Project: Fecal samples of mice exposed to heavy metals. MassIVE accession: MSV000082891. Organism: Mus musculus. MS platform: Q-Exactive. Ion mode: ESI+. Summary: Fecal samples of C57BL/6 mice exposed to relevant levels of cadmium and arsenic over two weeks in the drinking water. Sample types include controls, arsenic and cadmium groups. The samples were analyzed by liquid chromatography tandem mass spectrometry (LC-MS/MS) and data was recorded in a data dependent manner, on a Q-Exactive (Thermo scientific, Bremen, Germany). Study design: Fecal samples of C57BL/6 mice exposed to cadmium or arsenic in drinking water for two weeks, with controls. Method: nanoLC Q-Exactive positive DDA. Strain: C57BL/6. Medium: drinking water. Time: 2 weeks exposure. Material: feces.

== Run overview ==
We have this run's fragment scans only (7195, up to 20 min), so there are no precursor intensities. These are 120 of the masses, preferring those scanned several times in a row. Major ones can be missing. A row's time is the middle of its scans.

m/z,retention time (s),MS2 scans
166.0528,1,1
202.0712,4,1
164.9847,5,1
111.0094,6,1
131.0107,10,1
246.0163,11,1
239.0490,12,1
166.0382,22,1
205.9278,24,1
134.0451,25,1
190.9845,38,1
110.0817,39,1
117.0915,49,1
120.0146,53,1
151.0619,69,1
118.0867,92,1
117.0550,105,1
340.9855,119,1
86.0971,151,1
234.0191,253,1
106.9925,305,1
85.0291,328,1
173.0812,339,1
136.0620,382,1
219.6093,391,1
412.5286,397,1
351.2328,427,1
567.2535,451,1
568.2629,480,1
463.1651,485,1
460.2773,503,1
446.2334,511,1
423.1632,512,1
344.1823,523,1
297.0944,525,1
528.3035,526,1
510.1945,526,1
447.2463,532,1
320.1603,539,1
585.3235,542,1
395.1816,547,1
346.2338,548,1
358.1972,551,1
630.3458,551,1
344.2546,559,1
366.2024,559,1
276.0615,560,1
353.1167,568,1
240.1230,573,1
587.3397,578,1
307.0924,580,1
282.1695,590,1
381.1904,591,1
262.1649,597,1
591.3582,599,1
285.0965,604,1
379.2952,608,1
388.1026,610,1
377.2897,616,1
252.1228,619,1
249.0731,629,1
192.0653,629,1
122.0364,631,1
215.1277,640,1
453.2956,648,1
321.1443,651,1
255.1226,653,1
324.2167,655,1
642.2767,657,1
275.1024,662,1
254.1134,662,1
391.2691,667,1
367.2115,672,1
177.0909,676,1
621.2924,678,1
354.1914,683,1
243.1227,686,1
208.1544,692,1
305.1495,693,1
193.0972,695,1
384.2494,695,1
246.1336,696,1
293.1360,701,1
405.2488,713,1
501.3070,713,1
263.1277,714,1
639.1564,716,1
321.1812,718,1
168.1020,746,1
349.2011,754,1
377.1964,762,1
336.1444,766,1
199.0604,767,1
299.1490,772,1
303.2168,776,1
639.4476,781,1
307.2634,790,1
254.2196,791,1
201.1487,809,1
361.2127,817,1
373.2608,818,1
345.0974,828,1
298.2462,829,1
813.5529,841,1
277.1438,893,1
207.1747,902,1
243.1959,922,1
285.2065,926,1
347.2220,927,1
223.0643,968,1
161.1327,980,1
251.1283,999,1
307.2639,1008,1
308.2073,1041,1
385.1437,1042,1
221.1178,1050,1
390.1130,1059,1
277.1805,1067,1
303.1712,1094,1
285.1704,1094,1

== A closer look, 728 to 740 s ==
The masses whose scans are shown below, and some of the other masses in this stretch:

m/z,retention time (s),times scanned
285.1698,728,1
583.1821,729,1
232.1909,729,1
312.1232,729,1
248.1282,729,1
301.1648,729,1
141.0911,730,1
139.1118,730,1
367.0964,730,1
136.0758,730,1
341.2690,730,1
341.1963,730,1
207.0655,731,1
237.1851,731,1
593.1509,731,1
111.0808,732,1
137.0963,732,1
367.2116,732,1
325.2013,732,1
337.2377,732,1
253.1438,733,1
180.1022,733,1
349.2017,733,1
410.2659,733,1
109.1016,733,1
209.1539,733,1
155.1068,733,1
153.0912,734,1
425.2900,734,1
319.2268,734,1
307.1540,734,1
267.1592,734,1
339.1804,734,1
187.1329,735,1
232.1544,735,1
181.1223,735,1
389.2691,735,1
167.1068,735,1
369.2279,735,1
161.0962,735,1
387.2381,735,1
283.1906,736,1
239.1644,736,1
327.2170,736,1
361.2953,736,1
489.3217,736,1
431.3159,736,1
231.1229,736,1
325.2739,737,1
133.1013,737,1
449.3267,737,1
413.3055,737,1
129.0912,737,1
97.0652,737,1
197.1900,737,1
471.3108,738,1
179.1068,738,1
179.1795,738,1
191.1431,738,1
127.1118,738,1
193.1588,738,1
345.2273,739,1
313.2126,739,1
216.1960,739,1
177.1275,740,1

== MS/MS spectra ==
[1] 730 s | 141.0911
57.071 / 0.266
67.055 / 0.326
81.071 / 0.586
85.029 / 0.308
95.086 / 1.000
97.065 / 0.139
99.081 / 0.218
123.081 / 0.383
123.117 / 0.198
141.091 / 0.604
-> Likely formula C8H12O2 ([M+H]+, ion C8H13O2+).
Peak formulas, by exact mass:
- 141.091 C8H13O2+ (precursor)
- 123.081 C8H11O+
- 99.081 C6H11O+
- 97.065 C6H9O+
- 95.086 C7H11+
- 85.029 C4H5O2+
- 81.071 C6H9+
- 67.055 C5H7+
- 57.071 C4H9+

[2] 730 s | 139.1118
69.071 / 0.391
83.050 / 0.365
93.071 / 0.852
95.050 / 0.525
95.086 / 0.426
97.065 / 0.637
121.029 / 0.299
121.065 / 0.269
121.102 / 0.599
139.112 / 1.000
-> Composition C9H15O+; not identified further.
Peak formulas, by exact mass:
- 139.112 C9H15O+ (precursor)
- 121.102 C9H13+
- 97.065 C6H9O+
- 95.086 C7H11+
- 95.050 C6H7O+
- 93.071 C7H9+
- 83.050 C5H7O+
- 69.071 C5H9+

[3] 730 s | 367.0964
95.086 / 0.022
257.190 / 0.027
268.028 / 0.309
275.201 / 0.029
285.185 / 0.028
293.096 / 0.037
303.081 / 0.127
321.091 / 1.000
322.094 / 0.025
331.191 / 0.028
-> Likely formula C16H18N2O6S ([M+H]+, ion C16H19N2O6S+). Class: Carboxylic acids and derivatives.
Peak formulas, by exact mass:
- 321.091 C15H17N2O4S+
- 303.081 C15H15N2O3S+
- 268.028 C11H10NO5S+

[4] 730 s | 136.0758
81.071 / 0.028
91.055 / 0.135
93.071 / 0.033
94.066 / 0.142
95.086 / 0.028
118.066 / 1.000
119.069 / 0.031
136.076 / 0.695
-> Composition C8H10NO+; not identified further.
Peak formulas, by exact mass:
- 136.076 C8H10NO+ (precursor)
- 118.066 C8H8N+
- 94.066 C6H8N+
- 91.055 C7H7+

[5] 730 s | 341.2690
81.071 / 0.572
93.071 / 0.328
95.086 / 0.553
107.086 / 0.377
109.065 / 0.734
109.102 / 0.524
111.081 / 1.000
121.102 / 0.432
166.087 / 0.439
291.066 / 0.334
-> Composition C20H37O4+; not identified further.
Peak formulas, by exact mass:
- 121.102 C9H13+
- 111.081 C7H11O+
- 109.102 C8H13+
- 109.065 C7H9O+
- 107.086 C8H11+
- 95.086 C7H11+
- 93.071 C7H9+
- 81.071 C6H9+

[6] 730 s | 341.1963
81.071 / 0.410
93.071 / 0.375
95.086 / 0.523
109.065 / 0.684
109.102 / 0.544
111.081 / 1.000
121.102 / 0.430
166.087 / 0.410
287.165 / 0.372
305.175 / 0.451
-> Composition C18H29O6+; not identified further.
Peak formulas, by exact mass:
- 305.175 C18H25O4+
- 287.165 C18H23O3+
- 121.102 C9H13+
- 111.081 C7H11O+
- 109.102 C8H13+
- 109.065 C7H9O+
- 95.086 C7H11+
- 93.071 C7H9+
- 81.071 C6H9+

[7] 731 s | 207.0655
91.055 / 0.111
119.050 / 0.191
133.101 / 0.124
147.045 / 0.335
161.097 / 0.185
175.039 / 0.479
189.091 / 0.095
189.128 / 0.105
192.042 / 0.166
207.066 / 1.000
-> Composition C11H11O4+; not identified further.
Peak formulas, by exact mass:
- 207.066 C11H11O4+ (precursor)
- 192.042 C10H8O4+•
- 175.039 C10H7O3+
- 147.045 C9H7O2+
- 119.050 C8H7O+
- 91.055 C7H7+

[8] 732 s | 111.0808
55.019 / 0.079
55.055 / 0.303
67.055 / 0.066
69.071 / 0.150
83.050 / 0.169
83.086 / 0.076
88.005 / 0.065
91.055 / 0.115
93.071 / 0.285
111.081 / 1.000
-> Composition C7H11O+; not identified further.
Peak formulas, by exact mass:
- 111.081 C7H11O+ (precursor)
- 93.071 C7H9+
- 83.086 C6H11+
- 83.050 C5H7O+
- 69.071 C5H9+
- 67.055 C5H7+
- 55.055 C4H7+
- 55.019 C3H3O+

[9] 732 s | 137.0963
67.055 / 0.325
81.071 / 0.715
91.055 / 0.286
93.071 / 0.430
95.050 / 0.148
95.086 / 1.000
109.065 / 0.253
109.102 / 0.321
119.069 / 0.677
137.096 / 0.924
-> Composition C9H13O+; not identified further.
Peak formulas, by exact mass:
- 137.096 C9H13O+ (precursor)
- 109.102 C8H13+
- 109.065 C7H9O+
- 95.086 C7H11+
- 95.050 C6H7O+
- 93.071 C7H9+
- 91.055 C7H7+
- 81.071 C6H9+
- 67.055 C5H7+

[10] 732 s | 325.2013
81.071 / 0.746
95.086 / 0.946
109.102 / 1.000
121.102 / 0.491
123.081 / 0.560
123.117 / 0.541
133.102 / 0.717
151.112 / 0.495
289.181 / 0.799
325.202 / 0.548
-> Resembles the [M+H-H2O]+ spectrum of FA 18:3;O2 (m/z 293.2111); the precursor differs by +O2. Ion formula C18H29O5+. The link is tentative.
Peak formulas, by exact mass:
- 325.202 C18H29O5+ (precursor)
- 151.112 C10H15O+
- 133.102 C10H13+
- 123.117 C9H15+
- 123.081 C8H11O+
- 121.102 C9H13+
- 109.102 C8H13+
- 95.086 C7H11+
- 81.071 C6H9+

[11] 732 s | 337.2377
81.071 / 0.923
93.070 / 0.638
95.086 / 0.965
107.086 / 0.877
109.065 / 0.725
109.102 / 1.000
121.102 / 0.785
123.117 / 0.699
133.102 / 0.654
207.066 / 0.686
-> Likely formula C20H32O4 ([M+H]+, ion C20H33O4+).
Peak formulas, by exact mass:
- 133.102 C10H13+
- 123.117 C9H15+
- 121.102 C9H13+
- 109.102 C8H13+
- 109.065 C7H9O+
- 107.086 C8H11+
- 95.086 C7H11+
- 93.070 C7H9+
- 81.071 C6H9+
Chance of each structure for C20H32O4 [M+H]+:
- CC1(C(=O)O)CCCC2(C)C3CCC4CC3(CCC12)CC4(O)CO: 5%
- C=C1CCC2C(C)(C(=O)O)CCCC2(C)C1CCC(=CCO)CO: 3%
- CC(C=CC1C(C)(O)C(O)C(O)C2C(C)(C)CCCC21C)=CC=O: 3%
- something else: 89%

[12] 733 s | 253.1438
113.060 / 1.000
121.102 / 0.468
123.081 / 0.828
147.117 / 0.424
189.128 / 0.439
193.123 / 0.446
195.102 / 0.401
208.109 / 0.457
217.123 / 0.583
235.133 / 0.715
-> Composition C14H21O4+; not identified further.
Peak formulas, by exact mass:
- 235.133 C14H19O3+
- 217.123 C14H17O2+
- 195.102 C11H15O3+
- 193.123 C12H17O2+
- 189.128 C13H17O+
- 147.117 C11H15+
- 123.081 C8H11O+
- 121.102 C9H13+
- 113.060 C6H9O2+

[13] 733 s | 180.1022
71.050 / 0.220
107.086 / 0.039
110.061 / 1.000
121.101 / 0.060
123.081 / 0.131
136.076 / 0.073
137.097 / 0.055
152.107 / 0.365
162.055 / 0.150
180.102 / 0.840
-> Likely formula C10H13NO2 ([M+H]+, ion C10H14NO2+).
Peak formulas, by exact mass:
- 180.102 C10H14NO2+ (precursor)
- 152.107 C9H14NO+
- 137.097 C9H13O+
- 136.076 C8H10NO+
- 123.081 C8H11O+
- 121.101 C9H13+
- 110.061 C6H8NO+
- 71.050 C4H7O+
Chance of each structure for C10H13NO2 [M+H]+:
- 2-[[(2S)-oxolan-2-yl]amino]phenol, Oc1ccccc1NC1CCCO1: 4%
- N-(4-hydroxyphenyl)butanamide, CCCC(=O)Nc1ccc(O)cc1: 4%
- N-(2-hydroxyphenyl)butanamide, CCCC(=O)Nc1ccccc1O: 3%
- something else: 89%

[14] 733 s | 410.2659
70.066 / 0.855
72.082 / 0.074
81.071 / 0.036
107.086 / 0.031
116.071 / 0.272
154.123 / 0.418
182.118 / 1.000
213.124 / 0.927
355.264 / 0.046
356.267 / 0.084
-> Likely formula C21H35N3O5 ([M+H]+, ion C21H36N3O5+). Class: Polypeptides.
Peak formulas, by exact mass:
- 213.124 C10H17N2O3+
- 182.118 C10H16NO2+
- 154.123 C9H16NO+
- 116.071 C5H10NO2+
- 72.082 C4H10N+
- 70.066 C4H8N+

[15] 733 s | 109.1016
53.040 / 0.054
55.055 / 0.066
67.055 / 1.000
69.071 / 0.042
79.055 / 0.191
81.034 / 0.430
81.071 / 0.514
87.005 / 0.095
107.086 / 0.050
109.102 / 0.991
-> Composition C8H13+; not identified further.
Peak formulas, by exact mass:
- 109.102 C8H13+ (precursor)
- 81.071 C6H9+
- 79.055 C6H7+
- 69.071 C5H9+
- 67.055 C5H7+
- 55.055 C4H7+
- 53.040 C4H5+

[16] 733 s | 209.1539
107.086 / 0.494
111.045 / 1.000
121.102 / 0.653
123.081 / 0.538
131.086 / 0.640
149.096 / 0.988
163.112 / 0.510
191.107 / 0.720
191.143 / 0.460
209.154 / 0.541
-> Composition C13H21O2+; not identified further.
Peak formulas, by exact mass:
- 209.154 C13H21O2+ (precursor)
- 191.143 C13H19O+
- 163.112 C11H15O+
- 149.096 C10H13O+
- 131.086 C10H11+
- 123.081 C8H11O+
- 121.102 C9H13+
- 111.045 C6H7O2+
- 107.086 C8H11+

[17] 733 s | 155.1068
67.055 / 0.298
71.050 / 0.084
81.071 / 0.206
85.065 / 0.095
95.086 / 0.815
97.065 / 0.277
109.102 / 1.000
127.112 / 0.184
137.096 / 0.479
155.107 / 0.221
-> Composition C9H15O2+; not identified further.
Peak formulas, by exact mass:
- 155.107 C9H15O2+ (precursor)
- 137.096 C9H13O+
- 127.112 C8H15O+
- 109.102 C8H13+
- 97.065 C6H9O+
- 95.086 C7H11+
- 85.065 C5H9O+
- 81.071 C6H9+
- 71.050 C4H7O+
- 67.055 C5H7+

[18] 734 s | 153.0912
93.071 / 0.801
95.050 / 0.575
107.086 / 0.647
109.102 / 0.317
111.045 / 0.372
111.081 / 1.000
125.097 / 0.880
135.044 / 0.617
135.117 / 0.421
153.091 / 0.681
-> Composition C9H13O2+; not identified further.
Peak formulas, by exact mass:
- 153.091 C9H13O2+ (precursor)
- 125.097 C8H13O+
- 111.081 C7H11O+
- 111.045 C6H7O2+
- 109.102 C8H13+
- 107.086 C8H11+
- 95.050 C6H7O+
- 93.071 C7H9+

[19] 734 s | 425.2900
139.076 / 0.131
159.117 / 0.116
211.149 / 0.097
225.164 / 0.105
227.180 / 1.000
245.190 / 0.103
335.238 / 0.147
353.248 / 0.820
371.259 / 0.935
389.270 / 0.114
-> Likely formula C24H40O6 ([M+H]+, ion C24H41O6+). Class: Steroids and steroid derivatives.
Peak formulas, by exact mass:
- 389.270 C24H37O4+
- 371.259 C24H35O3+
- 353.248 C24H33O2+
- 335.238 C24H31O+
- 245.190 C17H25O+
- 227.180 C17H23+
- 225.164 C17H21+
- 211.149 C16H19+
- 159.117 C12H15+
- 139.076 C8H11O2+
Chance of each structure for C24H40O6 [M+H]+:
- CC(CCC(=O)O)C1CCC2C3C(O)C(O)C4CC(O)CCC4(C)C3CC(O)C12C: 17%
- CC(CCC(=O)O)C1(O)CCC2C3C(O)CC4CC(O)CCC4(C)C3CC(O)C21C: 12%
- CC(CCC(=O)O)C1C(O)CC2C3C(O)CC4CC(O)CCC4(C)C3CC(O)C21C: 8%
- 1beta-Hydroxycholic acid, CC(CCC(=O)O)C1CCC2C3C(O)CC4CC(O)CC(O)C4(C)C3CC(O)C12C: 8%
- something else: 55%

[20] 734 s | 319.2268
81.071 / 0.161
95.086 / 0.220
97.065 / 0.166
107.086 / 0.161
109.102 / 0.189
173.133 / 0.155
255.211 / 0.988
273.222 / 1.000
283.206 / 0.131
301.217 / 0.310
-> Composition C20H31O3+; not identified further.
Peak formulas, by exact mass:
- 301.217 C20H29O2+
- 283.206 C20H27O+
- 273.222 C19H29O+
- 255.211 C19H27+
- 173.133 C13H17+
- 109.102 C8H13+
- 107.086 C8H11+
- 97.065 C6H9O+
- 95.086 C7H11+
- 81.071 C6H9+

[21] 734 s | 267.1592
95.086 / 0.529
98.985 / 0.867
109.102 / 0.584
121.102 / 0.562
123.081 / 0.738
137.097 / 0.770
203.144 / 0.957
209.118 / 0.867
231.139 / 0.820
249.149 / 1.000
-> Composition C15H23O4+; not identified further.
Peak formulas, by exact mass:
- 249.149 C15H21O3+
- 231.139 C15H19O2+
- 209.118 C12H17O3+
- 203.144 C14H19O+
- 137.097 C9H13O+
- 123.081 C8H11O+
- 121.102 C9H13+
- 109.102 C8H13+
- 95.086 C7H11+

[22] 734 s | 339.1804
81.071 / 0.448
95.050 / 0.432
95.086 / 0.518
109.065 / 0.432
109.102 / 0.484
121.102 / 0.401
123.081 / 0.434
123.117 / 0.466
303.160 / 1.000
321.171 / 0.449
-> Likely formula C18H26O6 ([M+H]+, ion C18H27O6+).
Peak formulas, by exact mass:
- 321.171 C18H25O5+
- 303.160 C18H23O4+
- 123.117 C9H15+
- 123.081 C8H11O+
- 121.102 C9H13+
- 109.102 C8H13+
- 109.065 C7H9O+
- 95.086 C7H11+
- 95.050 C6H7O+
- 81.071 C6H9+

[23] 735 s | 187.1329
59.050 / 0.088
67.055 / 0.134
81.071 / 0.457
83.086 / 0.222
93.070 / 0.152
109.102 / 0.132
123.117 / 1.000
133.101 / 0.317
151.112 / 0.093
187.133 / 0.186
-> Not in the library, but it fragments like 3-hydroxy-8-undecenoic acid (CCC=CCCCCC(O)CC(=O)O) offset by -14.0157 = -CH2. Likely C10H18O3, observed as [M+H]+. Probably one CH2 fewer (demethylated form or lower homolog); the site is not known. The scaffold is a hypothesis.
Peak formulas, by exact mass:
- 187.133 C10H19O3+ (precursor)
- 151.112 C10H15O+
- 133.101 C10H13+
- 123.117 C9H15+
- 109.102 C8H13+
- 93.070 C7H9+
- 83.086 C6H11+
- 81.071 C6H9+
- 67.055 C5H7+
- 59.050 C3H7O+

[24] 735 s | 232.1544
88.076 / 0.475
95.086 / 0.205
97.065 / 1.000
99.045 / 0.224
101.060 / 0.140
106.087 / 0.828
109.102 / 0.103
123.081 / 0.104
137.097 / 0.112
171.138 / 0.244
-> Composition C11H22NO4+; not identified further.
Peak formulas, by exact mass:
- 171.138 C10H19O2+
- 137.097 C9H13O+
- 123.081 C8H11O+
- 109.102 C8H13+
- 101.060 C5H9O2+
- 99.045 C5H7O2+
- 97.065 C6H9O+
- 95.086 C7H11+

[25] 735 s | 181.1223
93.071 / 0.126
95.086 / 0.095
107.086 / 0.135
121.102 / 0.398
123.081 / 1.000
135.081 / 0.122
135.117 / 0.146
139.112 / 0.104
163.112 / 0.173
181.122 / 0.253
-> Composition C11H17O2+; not identified further.
Peak formulas, by exact mass:
- 181.122 C11H17O2+ (precursor)
- 163.112 C11H15O+
- 139.112 C9H15O+
- 135.117 C10H15+
- 135.081 C9H11O+
- 123.081 C8H11O+
- 121.102 C9H13+
- 107.086 C8H11+
- 95.086 C7H11+
- 93.071 C7H9+

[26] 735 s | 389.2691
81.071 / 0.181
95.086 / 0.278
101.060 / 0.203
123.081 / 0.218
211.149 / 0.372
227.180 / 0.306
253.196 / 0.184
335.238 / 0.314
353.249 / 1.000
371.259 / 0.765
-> Composition C24H37O4+; not identified further. Class: Steroids and steroid derivatives.
Peak formulas, by exact mass:
- 371.259 C24H35O3+
- 353.249 C24H33O2+
- 335.238 C24H31O+
- 253.196 C19H25+
- 227.180 C17H23+
- 211.149 C16H19+
- 123.081 C8H11O+
- 101.060 C5H9O2+
- 95.086 C7H11+
- 81.071 C6H9+

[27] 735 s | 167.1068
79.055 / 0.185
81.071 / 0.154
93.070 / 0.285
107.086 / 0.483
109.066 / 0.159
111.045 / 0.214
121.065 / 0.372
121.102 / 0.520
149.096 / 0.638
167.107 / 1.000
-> Composition C10H15O2+; not identified further.
Peak formulas, by exact mass:
- 167.107 C10H15O2+ (precursor)
- 149.096 C10H13O+
- 121.102 C9H13+
- 121.065 C8H9O+
- 111.045 C6H7O2+
- 109.066 C7H9O+
- 107.086 C8H11+
- 93.070 C7H9+
- 81.071 C6H9+
- 79.055 C6H7+

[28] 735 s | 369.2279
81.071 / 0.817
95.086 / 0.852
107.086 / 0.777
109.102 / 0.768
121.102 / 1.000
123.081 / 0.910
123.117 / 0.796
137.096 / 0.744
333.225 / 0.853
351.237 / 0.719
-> Composition C20H33O6+; not identified further.
Peak formulas, by exact mass:
- 137.096 C9H13O+
- 123.117 C9H15+
- 123.081 C8H11O+
- 121.102 C9H13+
- 109.102 C8H13+
- 107.086 C8H11+
- 95.086 C7H11+
- 81.071 C6H9+

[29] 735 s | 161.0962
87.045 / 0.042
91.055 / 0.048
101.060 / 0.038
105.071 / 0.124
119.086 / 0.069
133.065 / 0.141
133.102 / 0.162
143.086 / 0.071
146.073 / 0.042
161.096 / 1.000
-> Composition C11H13O+; not identified further.
Peak formulas, by exact mass:
- 161.096 C11H13O+ (precursor)
- 146.073 C10H10O+•
- 143.086 C11H11+
- 133.102 C10H13+
- 133.065 C9H9O+
- 119.086 C9H11+
- 105.071 C8H9+
- 91.055 C7H7+

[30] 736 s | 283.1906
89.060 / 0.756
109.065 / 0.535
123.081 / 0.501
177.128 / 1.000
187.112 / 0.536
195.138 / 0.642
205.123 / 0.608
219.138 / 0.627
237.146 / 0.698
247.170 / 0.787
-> Likely formula C16H26O4 ([M+H]+, ion C16H27O4+).
Peak formulas, by exact mass:
- 247.170 C16H23O2+
- 219.138 C14H19O2+
- 205.123 C13H17O2+
- 195.138 C12H19O2+
- 187.112 C13H15O+
- 177.128 C12H17O+
- 123.081 C8H11O+
- 109.065 C7H9O+

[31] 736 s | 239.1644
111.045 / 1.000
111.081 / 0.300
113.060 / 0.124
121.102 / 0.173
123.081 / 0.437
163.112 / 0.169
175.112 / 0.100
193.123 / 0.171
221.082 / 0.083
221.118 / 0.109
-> Composition C14H23O3+; not identified further.
Peak formulas, by exact mass:
- 193.123 C12H17O2+
- 175.112 C12H15O+
- 163.112 C11H15O+
- 123.081 C8H11O+
- 121.102 C9H13+
- 113.060 C6H9O2+
- 111.081 C7H11O+
- 111.045 C6H7O2+

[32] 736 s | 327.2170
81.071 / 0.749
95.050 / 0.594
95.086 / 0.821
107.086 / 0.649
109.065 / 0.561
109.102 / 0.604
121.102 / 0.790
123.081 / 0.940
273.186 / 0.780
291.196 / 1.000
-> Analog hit: FA 18:3;O2 | [M+H-H2O]+ | delta +34.0055 | +H2O2. Ion formula C18H31O5+. The scaffold is a hypothesis.
Peak formulas, by exact mass:
- 123.081 C8H11O+
- 121.102 C9H13+
- 109.102 C8H13+
- 109.065 C7H9O+
- 107.086 C8H11+
- 95.086 C7H11+
- 95.050 C6H7O+
- 81.071 C6H9+

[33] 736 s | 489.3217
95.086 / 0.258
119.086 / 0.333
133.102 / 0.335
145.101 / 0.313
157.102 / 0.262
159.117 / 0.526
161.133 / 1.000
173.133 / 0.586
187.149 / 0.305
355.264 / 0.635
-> Likely formula C29H44O6 ([M+H]+, ion C29H45O6+). Class: Prenol lipids.
Peak formulas, by exact mass:
- 355.264 C24H35O2+
- 187.149 C14H19+
- 173.133 C13H17+
- 161.133 C12H17+
- 159.117 C12H15+
- 157.102 C12H13+
- 145.101 C11H13+
- 133.102 C10H13+
- 119.086 C9H11+
- 95.086 C7H11+
Chance of each structure for C29H44O6 [M+H]+:
- CC1(C)CCC2(C(=O)O)CCC3=C(CCC4C3(C)CCC3C4(C)CC(O)C(O)C3(C)C(=O)O)C2C1: 29%
- something else: 71%

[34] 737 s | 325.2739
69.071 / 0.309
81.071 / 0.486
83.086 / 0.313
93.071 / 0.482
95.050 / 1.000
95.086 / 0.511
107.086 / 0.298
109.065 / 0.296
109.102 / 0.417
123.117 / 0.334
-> Composition C20H37O3+; not identified further.
Peak formulas, by exact mass:
- 123.117 C9H15+
- 109.102 C8H13+
- 109.065 C7H9O+
- 107.086 C8H11+
- 95.086 C7H11+
- 95.050 C6H7O+
- 93.071 C7H9+
- 83.086 C6H11+
- 81.071 C6H9+
- 69.071 C5H9+

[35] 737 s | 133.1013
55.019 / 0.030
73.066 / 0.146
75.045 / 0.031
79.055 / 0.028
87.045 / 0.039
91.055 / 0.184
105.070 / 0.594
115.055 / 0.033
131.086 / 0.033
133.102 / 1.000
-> Composition C10H13+; not identified further.
Peak formulas, by exact mass:
- 133.102 C10H13+ (precursor)
- 105.070 C8H9+
- 91.055 C7H7+
- 79.055 C6H7+

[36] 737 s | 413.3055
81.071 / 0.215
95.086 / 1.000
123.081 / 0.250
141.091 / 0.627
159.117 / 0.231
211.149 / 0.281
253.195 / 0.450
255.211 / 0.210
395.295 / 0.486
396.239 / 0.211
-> Composition C27H41O3+; not identified further. Class: Steroids and steroid derivatives. Possibly formed in the source.
Peak formulas, by exact mass:
- 395.295 C27H39O2+
- 255.211 C19H27+
- 253.195 C19H25+
- 211.149 C16H19+
- 159.117 C12H15+
- 141.091 C8H13O2+
- 123.081 C8H11O+
- 95.086 C7H11+
- 81.071 C6H9+

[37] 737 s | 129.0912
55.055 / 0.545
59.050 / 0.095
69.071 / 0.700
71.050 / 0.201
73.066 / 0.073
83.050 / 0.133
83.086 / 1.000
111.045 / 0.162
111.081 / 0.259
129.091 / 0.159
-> Likely formula C7H12O2 ([M+H]+, ion C7H13O2+).
Peak formulas, by exact mass:
- 129.091 C7H13O2+ (precursor)
- 111.081 C7H11O+
- 83.086 C6H11+
- 83.050 C5H7O+
- 73.066 C4H9O+
- 71.050 C4H7O+
- 69.071 C5H9+
- 59.050 C3H7O+
- 55.055 C4H7+

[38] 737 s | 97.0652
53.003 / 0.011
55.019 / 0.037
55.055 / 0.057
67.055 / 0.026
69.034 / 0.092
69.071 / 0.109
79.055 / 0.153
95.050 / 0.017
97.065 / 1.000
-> Composition C6H9O+; not identified further.
Peak formulas, by exact mass:
- 97.065 C6H9O+ (precursor)
- 79.055 C6H7+
- 69.071 C5H9+
- 69.034 C4H5O+
- 67.055 C5H7+
- 55.055 C4H7+
- 55.019 C3H3O+
- 53.003 C3HO+

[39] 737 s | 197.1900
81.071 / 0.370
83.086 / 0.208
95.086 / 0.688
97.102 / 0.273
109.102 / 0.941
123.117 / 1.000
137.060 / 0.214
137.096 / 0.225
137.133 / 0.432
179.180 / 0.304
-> Composition C13H25O+; not identified further.
Peak formulas, by exact mass:
- 179.180 C13H23+
- 137.133 C10H17+
- 123.117 C9H15+
- 109.102 C8H13+
- 97.102 C7H13+
- 95.086 C7H11+
- 83.086 C6H11+
- 81.071 C6H9+

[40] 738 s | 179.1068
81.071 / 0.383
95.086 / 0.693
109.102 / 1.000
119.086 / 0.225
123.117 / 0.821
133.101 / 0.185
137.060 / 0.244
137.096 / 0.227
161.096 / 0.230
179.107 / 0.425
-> Composition C11H15O2+; not identified further.
Peak formulas, by exact mass:
- 179.107 C11H15O2+ (precursor)
- 161.096 C11H13O+
- 137.096 C9H13O+
- 137.060 C8H9O2+
- 133.101 C10H13+
- 123.117 C9H15+
- 119.086 C9H11+
- 109.102 C8H13+
- 95.086 C7H11+
- 81.071 C6H9+

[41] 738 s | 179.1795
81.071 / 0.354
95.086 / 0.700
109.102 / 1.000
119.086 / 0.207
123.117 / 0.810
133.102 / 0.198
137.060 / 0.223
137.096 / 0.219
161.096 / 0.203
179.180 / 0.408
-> Composition C13H23+; not identified further.
Peak formulas, by exact mass:
- 179.180 C13H23+ (precursor)
- 123.117 C9H15+
- 109.102 C8H13+
- 95.086 C7H11+
- 81.071 C6H9+

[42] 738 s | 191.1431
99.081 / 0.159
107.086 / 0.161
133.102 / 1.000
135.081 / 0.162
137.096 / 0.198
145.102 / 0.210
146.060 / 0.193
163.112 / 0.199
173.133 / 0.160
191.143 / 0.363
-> Composition C13H19O+; not identified further.
Peak formulas, by exact mass:
- 191.143 C13H19O+ (precursor)
- 173.133 C13H17+
- 163.112 C11H15O+
- 145.102 C11H13+
- 137.096 C9H13O+
- 135.081 C9H11O+
- 133.102 C10H13+
- 107.086 C8H11+
- 99.081 C6H11O+

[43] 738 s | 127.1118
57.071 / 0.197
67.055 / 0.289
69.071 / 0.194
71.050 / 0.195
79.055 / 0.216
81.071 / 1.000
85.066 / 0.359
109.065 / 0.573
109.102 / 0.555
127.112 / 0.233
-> Composition C8H15O+; not identified further. Possibly formed in the source.
Peak formulas, by exact mass:
- 127.112 C8H15O+ (precursor)
- 109.102 C8H13+
- 85.066 C5H9O+
- 81.071 C6H9+
- 79.055 C6H7+
- 71.050 C4H7O+
- 69.071 C5H9+
- 67.055 C5H7+
- 57.071 C4H9+

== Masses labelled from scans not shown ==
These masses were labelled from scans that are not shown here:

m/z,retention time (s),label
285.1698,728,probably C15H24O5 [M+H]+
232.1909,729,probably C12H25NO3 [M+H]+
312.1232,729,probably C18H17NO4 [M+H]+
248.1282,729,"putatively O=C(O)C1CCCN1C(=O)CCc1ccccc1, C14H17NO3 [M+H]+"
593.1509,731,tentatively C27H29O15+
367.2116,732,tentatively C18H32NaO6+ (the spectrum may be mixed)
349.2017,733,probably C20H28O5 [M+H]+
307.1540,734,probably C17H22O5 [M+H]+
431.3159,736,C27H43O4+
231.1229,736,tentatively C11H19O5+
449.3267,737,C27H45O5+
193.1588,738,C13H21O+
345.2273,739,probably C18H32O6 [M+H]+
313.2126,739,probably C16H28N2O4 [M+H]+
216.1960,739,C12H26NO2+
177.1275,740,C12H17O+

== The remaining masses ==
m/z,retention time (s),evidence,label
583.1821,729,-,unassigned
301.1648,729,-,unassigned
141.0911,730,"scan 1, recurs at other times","probably C8H12O2 [M+H]+ (perhaps background, or a peak's tail)"
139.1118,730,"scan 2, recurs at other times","C9H15O+ (perhaps background, or a peak's tail)"
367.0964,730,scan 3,probably C16H18N2O6S [M+H]+
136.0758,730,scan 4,C8H10NO+
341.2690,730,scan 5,C20H37O4+
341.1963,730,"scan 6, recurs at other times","C18H29O6+ (perhaps background, or a peak's tail)"
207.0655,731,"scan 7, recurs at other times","C11H11O4+ (perhaps background, or a peak's tail)"
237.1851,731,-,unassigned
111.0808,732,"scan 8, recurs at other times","C7H11O+ (perhaps background, or a peak's tail)"
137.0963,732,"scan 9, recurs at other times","C9H13O+ (perhaps background, or a peak's tail)"
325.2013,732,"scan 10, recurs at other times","C18H29O5+ (perhaps background, or a peak's tail)"
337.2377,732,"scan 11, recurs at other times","probably C20H32O4 [M+H]+ (perhaps background, or a peak's tail)"
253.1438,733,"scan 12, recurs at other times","C14H21O4+ (perhaps background, or a peak's tail)"
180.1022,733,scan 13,probably C10H13NO2 [M+H]+
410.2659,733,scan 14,probably C21H35N3O5 [M+H]+
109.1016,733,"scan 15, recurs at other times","C8H13+ (perhaps background, or a peak's tail)"
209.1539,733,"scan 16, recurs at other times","C13H21O2+ (perhaps background, or a peak's tail)"
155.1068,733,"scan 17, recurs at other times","C9H15O2+ (perhaps background, or a peak's tail)"
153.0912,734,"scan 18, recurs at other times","C9H13O2+ (perhaps background, or a peak's tail)"
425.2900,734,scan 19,probably C24H40O6 [M+H]+
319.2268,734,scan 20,C20H31O3+
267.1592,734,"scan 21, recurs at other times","C15H23O4+ (perhaps background, or a peak's tail)"
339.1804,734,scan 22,probably C18H26O6 [M+H]+
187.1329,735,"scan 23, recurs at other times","probably C10H18O3 [M+H]+ (perhaps background, or a peak's tail)"
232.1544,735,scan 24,C11H22NO4+
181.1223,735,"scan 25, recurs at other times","C11H17O2+ (perhaps background, or a peak's tail)"
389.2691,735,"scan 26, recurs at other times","C24H37O4+ (perhaps background, or a peak's tail)"
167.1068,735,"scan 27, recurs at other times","C10H15O2+ (perhaps background, or a peak's tail)"
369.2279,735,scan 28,C20H33O6+
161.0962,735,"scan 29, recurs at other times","C11H13O+ (perhaps background, or a peak's tail)"
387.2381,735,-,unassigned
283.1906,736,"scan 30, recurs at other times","probably C16H26O4 [M+H]+ (perhaps background, or a peak's tail)"
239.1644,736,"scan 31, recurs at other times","C14H23O3+ (perhaps background, or a peak's tail)"
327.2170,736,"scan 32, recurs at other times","C18H31O5+ (perhaps background, or a peak's tail)"
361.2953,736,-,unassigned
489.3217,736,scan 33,probably C29H44O6 [M+H]+
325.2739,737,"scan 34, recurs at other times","C20H37O3+ (perhaps background, or a peak's tail)"
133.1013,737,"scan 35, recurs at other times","C10H13+ (perhaps background, or a peak's tail)"
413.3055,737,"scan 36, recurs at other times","C27H41O3+ (perhaps background, or a peak's tail)"
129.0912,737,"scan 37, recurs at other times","probably C7H12O2 [M+H]+ (perhaps background, or a peak's tail)"
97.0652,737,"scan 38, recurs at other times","C6H9O+ (perhaps background, or a peak's tail)"
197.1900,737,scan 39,C13H25O+
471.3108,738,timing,probably [M+H-H2O]+ of the molecule that gives 489.3217 (C29H44O6)
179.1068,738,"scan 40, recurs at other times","C11H15O2+ (perhaps background, or a peak's tail)"
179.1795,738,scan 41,C13H23+
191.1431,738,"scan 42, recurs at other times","C13H19O+ (perhaps background, or a peak's tail)"
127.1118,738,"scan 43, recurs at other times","C8H15O+ (perhaps background, or a peak's tail)"

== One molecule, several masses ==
- At 736 s, 2 masses probably come from one molecule, C29H44O6: 489.3217 [M+H]+ and 471.3108 [M+H-H2O]+.